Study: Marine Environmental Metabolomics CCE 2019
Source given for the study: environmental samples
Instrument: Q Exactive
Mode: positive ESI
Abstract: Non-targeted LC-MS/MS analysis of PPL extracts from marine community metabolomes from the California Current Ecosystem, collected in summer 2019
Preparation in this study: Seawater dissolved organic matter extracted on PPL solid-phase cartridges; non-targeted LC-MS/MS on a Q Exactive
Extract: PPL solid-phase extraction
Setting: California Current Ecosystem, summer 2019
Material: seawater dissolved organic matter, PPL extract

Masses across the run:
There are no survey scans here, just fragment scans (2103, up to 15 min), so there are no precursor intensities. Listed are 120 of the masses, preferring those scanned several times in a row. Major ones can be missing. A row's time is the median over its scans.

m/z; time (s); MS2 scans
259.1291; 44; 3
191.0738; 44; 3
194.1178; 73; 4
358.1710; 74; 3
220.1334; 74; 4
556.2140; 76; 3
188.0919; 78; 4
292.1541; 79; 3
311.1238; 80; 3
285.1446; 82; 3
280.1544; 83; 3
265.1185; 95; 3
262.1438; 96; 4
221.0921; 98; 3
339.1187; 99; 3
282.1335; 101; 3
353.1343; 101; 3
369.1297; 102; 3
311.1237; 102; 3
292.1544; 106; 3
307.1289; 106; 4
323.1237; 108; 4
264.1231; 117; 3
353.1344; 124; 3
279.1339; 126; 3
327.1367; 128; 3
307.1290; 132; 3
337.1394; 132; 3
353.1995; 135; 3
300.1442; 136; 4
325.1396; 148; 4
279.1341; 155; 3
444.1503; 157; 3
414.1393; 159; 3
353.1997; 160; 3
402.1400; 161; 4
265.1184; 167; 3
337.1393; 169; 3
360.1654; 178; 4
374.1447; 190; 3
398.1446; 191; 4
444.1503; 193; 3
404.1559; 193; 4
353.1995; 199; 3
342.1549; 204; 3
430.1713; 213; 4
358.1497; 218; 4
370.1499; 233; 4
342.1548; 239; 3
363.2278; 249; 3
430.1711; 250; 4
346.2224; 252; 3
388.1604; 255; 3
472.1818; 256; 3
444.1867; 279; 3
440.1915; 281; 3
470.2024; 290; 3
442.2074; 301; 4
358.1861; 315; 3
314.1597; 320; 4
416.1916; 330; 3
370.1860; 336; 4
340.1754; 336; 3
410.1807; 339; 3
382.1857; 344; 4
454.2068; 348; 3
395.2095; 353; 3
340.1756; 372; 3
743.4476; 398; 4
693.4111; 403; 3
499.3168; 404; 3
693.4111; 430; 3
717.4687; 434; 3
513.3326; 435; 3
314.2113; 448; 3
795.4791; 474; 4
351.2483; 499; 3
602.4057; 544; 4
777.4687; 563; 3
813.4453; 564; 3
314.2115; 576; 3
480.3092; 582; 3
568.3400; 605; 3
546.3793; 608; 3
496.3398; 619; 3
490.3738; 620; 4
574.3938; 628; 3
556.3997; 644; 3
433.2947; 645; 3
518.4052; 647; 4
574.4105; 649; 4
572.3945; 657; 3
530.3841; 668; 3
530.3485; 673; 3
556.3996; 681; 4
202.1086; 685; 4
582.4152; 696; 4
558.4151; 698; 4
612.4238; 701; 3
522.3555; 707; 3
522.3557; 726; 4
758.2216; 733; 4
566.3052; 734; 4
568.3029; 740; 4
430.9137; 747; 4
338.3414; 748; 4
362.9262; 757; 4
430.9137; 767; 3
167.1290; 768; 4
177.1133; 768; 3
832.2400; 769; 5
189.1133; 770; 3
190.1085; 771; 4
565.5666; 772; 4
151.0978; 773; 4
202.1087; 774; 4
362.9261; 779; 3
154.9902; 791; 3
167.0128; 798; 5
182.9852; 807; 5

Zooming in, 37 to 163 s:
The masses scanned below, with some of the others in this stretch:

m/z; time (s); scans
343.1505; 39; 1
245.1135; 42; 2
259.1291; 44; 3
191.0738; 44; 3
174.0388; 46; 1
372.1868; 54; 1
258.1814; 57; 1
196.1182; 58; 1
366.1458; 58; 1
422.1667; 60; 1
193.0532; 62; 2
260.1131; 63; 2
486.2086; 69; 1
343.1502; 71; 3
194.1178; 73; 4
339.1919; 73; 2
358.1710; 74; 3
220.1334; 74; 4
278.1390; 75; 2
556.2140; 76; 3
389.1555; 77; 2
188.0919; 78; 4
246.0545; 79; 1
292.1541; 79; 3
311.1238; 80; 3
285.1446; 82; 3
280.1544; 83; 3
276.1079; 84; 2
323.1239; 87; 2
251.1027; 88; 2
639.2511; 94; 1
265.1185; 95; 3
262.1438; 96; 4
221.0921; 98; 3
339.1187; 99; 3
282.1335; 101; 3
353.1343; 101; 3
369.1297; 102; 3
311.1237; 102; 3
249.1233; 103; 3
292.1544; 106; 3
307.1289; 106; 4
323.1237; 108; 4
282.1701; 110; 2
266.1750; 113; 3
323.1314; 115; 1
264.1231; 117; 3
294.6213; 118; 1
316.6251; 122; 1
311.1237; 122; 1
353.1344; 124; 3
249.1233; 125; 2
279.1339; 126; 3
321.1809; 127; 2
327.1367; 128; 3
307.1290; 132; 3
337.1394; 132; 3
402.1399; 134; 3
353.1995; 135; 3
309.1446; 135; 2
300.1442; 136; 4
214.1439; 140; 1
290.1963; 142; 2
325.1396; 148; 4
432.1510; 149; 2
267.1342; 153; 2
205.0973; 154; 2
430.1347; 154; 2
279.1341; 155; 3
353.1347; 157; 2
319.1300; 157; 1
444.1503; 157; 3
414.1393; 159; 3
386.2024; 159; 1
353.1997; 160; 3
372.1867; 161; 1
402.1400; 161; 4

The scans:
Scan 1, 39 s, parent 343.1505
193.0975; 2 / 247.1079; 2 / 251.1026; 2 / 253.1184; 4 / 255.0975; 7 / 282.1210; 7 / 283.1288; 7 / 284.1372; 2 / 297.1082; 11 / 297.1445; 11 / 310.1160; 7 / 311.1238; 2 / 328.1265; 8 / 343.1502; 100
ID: Likely formula C15H22N2O7 ([M+H]+, ion C15H23N2O7+).

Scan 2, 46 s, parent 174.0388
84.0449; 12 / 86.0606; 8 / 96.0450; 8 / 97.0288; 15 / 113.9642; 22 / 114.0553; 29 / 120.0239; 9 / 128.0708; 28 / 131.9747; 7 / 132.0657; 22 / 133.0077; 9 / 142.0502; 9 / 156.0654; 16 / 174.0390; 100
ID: Ion formula C5H5N5NaO+; adduct and structure open. Another ion of the same compound would help confirm this.

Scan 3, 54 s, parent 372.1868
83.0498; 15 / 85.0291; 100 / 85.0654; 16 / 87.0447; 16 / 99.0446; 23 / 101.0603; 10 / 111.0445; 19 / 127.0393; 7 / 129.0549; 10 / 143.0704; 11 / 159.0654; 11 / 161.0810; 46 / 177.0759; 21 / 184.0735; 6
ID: Likely formula C14H26O10 ([M+NH4]+, ion C14H30NO10+). Estimated probability 0.93.
Peaks:
- 177.0759 C7H13O5+
- 161.0810 C7H13O4+
- 159.0654 C7H11O4+
- 143.0704 C7H11O3+
- 129.0549 C6H9O3+
- 127.0393 C6H7O3+
- 111.0445 C6H7O2+
- 101.0603 C5H9O2+
- 99.0446 C5H7O2+
- 87.0447 C4H7O2+
- 85.0654 C5H9O+
- 85.0291 C4H5O2+
- 83.0498 C5H7O+

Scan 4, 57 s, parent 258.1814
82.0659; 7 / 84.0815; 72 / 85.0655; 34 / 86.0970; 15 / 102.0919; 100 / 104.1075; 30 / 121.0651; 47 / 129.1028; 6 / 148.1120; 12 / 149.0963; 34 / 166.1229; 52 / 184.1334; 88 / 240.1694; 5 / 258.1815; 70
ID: Formula C12H23N3O3 ([M+H]+), rings plus double bonds: 3. No structure assigned.
Peaks:
- 258.1815 C12H24N3O3+ precursor
- 184.1334 C10H18NO2+
- 166.1229 C10H16NO+
- 149.0963 C10H13O+
- 148.1120 C10H14N+
- 129.1028 C6H13N2O+
- 121.0651 C8H9O+
- 104.1075 C5H14NO+
- 102.0919 C5H12NO+
- 86.0970 C5H12N+
- 85.0655 C5H9O+
- 84.0815 C5H10N+
- 82.0659 C5H8N+

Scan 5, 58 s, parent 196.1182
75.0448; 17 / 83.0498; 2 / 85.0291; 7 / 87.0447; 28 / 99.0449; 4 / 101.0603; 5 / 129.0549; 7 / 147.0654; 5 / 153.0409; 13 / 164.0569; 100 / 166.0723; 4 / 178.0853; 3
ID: Likely formula C7H14O5 ([M+NH4]+, ion C7H18NO5+). Much of the strong signal is not assigned to this ion.

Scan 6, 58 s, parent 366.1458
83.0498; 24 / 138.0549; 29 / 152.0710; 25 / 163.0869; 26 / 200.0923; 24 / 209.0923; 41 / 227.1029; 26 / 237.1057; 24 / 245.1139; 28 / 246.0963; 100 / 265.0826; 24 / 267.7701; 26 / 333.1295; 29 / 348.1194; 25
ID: By mass alone: 152.0710 C8H10NO2+, 83.0498 C5H7O+. Formula: undetermined. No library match.

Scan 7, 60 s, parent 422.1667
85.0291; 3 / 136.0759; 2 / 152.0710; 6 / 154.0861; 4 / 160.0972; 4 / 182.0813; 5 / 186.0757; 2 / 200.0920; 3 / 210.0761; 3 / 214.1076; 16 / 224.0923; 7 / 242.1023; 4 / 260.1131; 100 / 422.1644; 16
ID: Likely formula C17H27NO11 ([M+H]+, ion C17H28NO11+). Estimated probability 0.85.
Peaks:
- 422.1644 C17H28NO11+ precursor
- 260.1131 C11H18NO6+
- 224.0923 C11H14NO4+
- 214.1076 C10H16NO4+
- 182.0813 C9H12NO3+
- 160.0972 C7H14NO3+
- 152.0710 C8H10NO2+

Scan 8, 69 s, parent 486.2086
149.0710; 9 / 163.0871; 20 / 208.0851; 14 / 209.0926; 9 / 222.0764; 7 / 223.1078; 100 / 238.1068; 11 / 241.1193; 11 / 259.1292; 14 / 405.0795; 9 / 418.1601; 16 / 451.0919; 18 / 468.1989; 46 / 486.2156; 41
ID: Ion formula probably C21H32N3O10+. Estimated probability 0.59.
Peaks:
- 486.2156 C21H32N3O10+ precursor
- 468.1989 C21H30N3O9+
- 418.1601 C17H26N2O10+•
- 259.1292 C11H19N2O5+
- 241.1193 C11H17N2O4+
- 223.1078 C11H15N2O3+
- 222.0764 C11H12NO4+
- 209.0926 C10H13N2O3+
- 208.0851 C10H12N2O3+•
- 163.0871 C9H11N2O+
- 149.0710 C8H9N2O+

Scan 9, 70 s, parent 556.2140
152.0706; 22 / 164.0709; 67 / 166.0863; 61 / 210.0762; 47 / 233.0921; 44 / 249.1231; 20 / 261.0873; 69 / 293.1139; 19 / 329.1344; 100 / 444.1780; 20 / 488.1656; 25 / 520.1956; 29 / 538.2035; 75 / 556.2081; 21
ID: Level 4: C26H30FN7O4S | [M+H]+.
Peaks:
- 538.2035 C26H29FN7O3S+
- 520.1956 C26H27FN7O2S+
- 293.1139 C15H18FN2OS+
- 249.1231 C11H15N5O2+•
- 233.0921 C12H13N2O3+
- 164.0709 C9H10NO2+

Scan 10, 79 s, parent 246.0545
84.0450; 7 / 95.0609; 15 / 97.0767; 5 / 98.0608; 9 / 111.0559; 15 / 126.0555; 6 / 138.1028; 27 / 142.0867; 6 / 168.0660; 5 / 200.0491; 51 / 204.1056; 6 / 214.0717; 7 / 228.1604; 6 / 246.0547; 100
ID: Ion formula probably C8H12N3O4S+. Estimated probability 0.89.
Peaks:
- 246.0547 C8H12N3O4S+ precursor
- 200.0491 C7H10N3O2S+
- 168.0660 C8H10NO3+
- 142.0867 C7H12NO2+
- 138.1028 C7H12N3+
- 126.0555 C6H8NO2+
- 111.0559 C5H7N2O+
- 98.0608 C5H8NO+
- 97.0767 C5H9N2+
- 95.0609 C5H7N2+
- 84.0450 C4H6NO+

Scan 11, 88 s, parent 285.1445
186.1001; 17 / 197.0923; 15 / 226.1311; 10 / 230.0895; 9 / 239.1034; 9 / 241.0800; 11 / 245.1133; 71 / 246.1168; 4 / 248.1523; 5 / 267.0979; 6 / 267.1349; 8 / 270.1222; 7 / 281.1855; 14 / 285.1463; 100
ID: Likely formula C13H20N2O5 ([M+H]+, ion C13H21N2O5+). Estimated probability 0.74.
Peaks:
- 285.1463 C13H21N2O5+ precursor
- 267.1349 C13H19N2O4+
- 245.1133 C10H17N2O5+
- 239.1034 C11H15N2O4+
- 226.1311 C11H18N2O3+•
- 197.0923 C9H13N2O3+

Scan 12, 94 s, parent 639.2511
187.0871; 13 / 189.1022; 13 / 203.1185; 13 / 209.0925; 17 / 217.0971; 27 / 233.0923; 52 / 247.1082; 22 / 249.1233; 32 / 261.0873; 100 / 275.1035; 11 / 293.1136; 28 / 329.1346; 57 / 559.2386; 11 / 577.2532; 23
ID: Formula: undetermined. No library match.

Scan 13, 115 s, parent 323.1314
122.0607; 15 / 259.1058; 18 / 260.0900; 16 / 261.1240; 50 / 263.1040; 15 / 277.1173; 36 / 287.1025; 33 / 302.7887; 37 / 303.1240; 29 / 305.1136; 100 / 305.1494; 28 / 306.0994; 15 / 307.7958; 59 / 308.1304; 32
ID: By mass alone: 122.0607 C7H8NO+. Formula: undetermined. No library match.

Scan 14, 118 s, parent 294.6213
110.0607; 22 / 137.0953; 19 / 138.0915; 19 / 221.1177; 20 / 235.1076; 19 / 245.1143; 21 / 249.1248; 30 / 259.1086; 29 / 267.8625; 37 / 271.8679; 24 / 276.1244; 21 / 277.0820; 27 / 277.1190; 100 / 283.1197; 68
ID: Formula: undetermined. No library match.

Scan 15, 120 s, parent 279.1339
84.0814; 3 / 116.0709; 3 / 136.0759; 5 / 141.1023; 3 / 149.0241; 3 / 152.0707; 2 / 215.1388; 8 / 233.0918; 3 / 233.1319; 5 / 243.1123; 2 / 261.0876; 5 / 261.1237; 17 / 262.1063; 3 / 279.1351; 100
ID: Likely formula C14H18N2O4 ([M+H]+, ion C14H19N2O4+). Estimated probability 0.80.
Peaks:
- 279.1351 C14H19N2O4+ precursor
- 261.1237 C14H17N2O3+
- 152.0707 C8H10NO2+
- 149.0241 C8H5O3+
- 141.1023 C7H13N2O+
- 136.0759 C8H10NO+
- 116.0709 C5H10NO2+
- 84.0814 C5H10N+

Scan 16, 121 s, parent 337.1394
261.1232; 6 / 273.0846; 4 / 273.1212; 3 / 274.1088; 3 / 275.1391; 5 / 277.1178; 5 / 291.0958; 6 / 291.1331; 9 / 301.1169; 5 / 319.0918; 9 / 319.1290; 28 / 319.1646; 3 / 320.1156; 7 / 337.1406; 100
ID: Ion formula probably C16H21N2O6+.

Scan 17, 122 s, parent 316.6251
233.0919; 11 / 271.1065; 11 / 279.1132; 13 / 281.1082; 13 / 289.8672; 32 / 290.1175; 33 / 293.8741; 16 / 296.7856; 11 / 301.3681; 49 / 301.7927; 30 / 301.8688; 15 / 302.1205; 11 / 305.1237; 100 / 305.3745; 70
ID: Formula: undetermined. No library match.

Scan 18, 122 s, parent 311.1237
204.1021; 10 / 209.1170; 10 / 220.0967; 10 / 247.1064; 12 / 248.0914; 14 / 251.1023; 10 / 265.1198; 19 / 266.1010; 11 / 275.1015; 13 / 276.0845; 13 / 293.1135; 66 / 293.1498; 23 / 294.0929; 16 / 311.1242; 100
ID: Likely formula C14H18N2O6 ([M+H]+, ion C14H19N2O6+). Estimated probability 0.85.
Peaks:
- 311.1242 C14H19N2O6+ precursor
- 293.1135 C14H17N2O5+
- 265.1198 C13H17N2O4+
- 220.0967 C12H14NO3+
- 204.1021 C12H14NO2+

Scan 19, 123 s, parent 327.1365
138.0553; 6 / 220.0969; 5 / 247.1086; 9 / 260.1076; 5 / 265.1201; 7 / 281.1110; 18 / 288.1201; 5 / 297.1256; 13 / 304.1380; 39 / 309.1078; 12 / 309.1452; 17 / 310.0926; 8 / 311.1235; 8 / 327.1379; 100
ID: Ion formula probably C15H21N2O6+. The selected precursor is its M+2 isotope peak.

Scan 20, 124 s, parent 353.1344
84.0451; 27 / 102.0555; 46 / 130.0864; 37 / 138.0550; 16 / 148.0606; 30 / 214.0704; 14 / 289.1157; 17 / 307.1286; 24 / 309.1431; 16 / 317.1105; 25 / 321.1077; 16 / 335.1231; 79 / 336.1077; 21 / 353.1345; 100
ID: Ion formula C16H21N2O7+; adduct and structure open. This scan alone may not settle the call.

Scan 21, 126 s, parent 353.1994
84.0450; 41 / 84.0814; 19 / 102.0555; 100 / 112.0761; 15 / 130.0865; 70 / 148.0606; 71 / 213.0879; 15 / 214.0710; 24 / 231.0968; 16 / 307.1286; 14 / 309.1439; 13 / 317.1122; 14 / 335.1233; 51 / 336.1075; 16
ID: By mass alone: 130.0865 C6H12NO2+, 112.0761 C6H10NO+, 102.0555 C4H8NO2+, 84.0814 C5H10N+, 84.0450 C4H6NO+. Possible markers: 84.0814 (lysine or pipecolate immonium), 84.0450 (glutamate or glutamine fragment). Formula: undetermined. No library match.

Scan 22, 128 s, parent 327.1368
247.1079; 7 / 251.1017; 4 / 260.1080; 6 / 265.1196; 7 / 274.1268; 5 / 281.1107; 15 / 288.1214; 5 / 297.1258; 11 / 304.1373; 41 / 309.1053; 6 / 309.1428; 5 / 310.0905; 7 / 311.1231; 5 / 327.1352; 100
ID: Formula: undetermined. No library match.

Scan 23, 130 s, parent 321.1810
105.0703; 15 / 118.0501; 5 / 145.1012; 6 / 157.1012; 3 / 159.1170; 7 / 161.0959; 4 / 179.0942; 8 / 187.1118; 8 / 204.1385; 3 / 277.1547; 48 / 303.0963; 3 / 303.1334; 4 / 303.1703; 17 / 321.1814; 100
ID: Ion formula probably C17H25N2O4+.

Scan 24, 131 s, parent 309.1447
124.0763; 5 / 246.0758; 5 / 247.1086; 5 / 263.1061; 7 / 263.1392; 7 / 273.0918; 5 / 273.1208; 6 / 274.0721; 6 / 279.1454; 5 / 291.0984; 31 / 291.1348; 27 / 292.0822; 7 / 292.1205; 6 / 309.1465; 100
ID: Ion formula C15H21N2O5+; adduct and structure open.

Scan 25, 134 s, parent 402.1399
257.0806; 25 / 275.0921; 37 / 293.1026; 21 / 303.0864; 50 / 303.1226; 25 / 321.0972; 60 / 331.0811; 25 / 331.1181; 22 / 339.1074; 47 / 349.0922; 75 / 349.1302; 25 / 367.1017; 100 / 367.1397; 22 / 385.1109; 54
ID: Likely formula C17H20O10 ([M+NH4]+, ion C17H24NO10+). Estimated probability 0.97.
Peaks:
- 349.0922 C17H17O8+
- 321.0972 C16H17O7+
- 303.0864 C16H15O6+
- 293.1026 C15H17O6+
- 275.0921 C15H15O5+

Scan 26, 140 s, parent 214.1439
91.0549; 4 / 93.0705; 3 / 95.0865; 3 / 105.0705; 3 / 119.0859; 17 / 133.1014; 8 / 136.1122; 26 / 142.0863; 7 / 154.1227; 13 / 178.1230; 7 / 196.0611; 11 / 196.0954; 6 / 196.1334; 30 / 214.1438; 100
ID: Ion formula C11H20NO3+; adduct and structure open. Estimated probability 1.00.
Peaks:
- 214.1438 C11H20NO3+ precursor
- 196.1334 C11H18NO2+
- 178.1230 C11H16NO+
- 154.1227 C9H16NO+
- 142.0863 C7H12NO2+
- 136.1122 C9H14N+
- 119.0859 C9H11+
- 105.0705 C8H9+
- 95.0865 C7H11+
- 93.0705 C7H9+
- 91.0549 C7H7+

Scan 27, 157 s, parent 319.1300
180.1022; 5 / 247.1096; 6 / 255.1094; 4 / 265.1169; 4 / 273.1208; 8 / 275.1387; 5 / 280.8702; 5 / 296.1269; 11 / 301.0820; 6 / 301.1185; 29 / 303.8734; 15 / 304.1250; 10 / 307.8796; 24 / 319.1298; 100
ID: Formula: undetermined. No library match.

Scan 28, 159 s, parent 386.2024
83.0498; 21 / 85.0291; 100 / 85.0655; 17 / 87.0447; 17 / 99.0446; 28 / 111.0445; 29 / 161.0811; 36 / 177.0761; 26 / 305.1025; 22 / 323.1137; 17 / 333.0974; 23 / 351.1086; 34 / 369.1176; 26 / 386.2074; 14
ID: By mass alone: 111.0445 C6H7O2+, 99.0446 C5H7O2+, 87.0447 C4H7O2+, 85.0655 C5H9O+, 85.0291 C4H5O2+, 83.0498 C5H7O+. Formula: undetermined. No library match.

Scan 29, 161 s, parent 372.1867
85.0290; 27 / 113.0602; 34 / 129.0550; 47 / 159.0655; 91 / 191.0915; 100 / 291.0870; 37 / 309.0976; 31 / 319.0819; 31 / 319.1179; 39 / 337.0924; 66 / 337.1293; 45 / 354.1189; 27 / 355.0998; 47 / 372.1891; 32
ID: Ion formula probably C14H30NO10+. This scan alone may not settle the call.

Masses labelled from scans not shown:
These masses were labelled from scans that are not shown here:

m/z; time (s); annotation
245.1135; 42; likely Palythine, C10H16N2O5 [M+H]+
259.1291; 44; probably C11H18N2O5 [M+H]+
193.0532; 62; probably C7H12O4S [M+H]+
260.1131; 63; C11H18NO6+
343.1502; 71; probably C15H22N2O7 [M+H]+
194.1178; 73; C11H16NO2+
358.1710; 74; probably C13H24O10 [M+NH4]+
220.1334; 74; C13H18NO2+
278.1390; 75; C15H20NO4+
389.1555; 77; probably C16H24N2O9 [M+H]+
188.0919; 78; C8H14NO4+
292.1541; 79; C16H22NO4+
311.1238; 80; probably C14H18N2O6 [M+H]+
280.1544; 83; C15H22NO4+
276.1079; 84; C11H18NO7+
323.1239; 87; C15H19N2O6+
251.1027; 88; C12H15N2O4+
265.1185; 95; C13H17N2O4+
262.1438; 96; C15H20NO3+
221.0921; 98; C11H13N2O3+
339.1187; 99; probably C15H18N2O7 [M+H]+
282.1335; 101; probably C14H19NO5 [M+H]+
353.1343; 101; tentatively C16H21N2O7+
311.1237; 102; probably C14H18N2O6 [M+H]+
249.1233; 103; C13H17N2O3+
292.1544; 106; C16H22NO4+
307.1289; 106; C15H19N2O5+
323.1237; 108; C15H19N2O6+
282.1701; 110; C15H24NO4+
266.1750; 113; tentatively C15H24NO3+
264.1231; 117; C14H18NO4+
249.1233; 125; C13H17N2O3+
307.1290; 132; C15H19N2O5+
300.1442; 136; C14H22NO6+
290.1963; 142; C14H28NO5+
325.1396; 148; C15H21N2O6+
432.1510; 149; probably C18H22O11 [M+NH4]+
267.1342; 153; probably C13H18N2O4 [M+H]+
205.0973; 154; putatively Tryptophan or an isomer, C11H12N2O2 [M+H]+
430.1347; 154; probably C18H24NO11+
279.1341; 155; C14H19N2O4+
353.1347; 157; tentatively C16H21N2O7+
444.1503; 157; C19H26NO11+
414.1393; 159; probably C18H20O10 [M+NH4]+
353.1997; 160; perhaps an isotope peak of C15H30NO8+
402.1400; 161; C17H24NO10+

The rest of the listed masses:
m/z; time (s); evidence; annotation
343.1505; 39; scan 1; probably C15H22N2O7 [M+H]+
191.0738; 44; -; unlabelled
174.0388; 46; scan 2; probably C5H5N5NaO+
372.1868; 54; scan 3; probably C14H26O10 [M+NH4]+
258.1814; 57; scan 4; probably C12H23N3O3 [M+H]+
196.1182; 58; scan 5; probably C7H14O5 [M+NH4]+ (the spectrum may be mixed)
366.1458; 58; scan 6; unlabelled
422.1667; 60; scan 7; probably C17H27NO11 [M+H]+
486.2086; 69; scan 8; tentatively C21H32N3O10+
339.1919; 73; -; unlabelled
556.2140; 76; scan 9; probably C26H30FN7O4S [M+H]+
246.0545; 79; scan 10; tentatively C8H12N3O4S+
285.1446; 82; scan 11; probably C13H20N2O5 [M+H]+
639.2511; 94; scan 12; unlabelled
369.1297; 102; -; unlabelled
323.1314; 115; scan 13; unlabelled
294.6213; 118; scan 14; unlabelled
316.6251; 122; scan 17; unlabelled
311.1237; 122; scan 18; probably C14H18N2O6 [M+H]+
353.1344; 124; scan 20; probably C16H21N2O7+
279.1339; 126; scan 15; probably C14H18N2O4 [M+H]+
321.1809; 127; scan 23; tentatively C17H25N2O4+
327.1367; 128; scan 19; perhaps an isotope peak of C15H21N2O6+
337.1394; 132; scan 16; tentatively C16H21N2O6+
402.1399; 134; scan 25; probably C17H20O10 [M+NH4]+
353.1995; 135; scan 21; unlabelled
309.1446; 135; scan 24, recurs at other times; probably C15H21N2O5+ (perhaps background, or a peak's tail)
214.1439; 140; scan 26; C11H20NO3+
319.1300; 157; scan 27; unlabelled
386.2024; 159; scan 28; unlabelled
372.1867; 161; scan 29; tentatively C14H30NO10+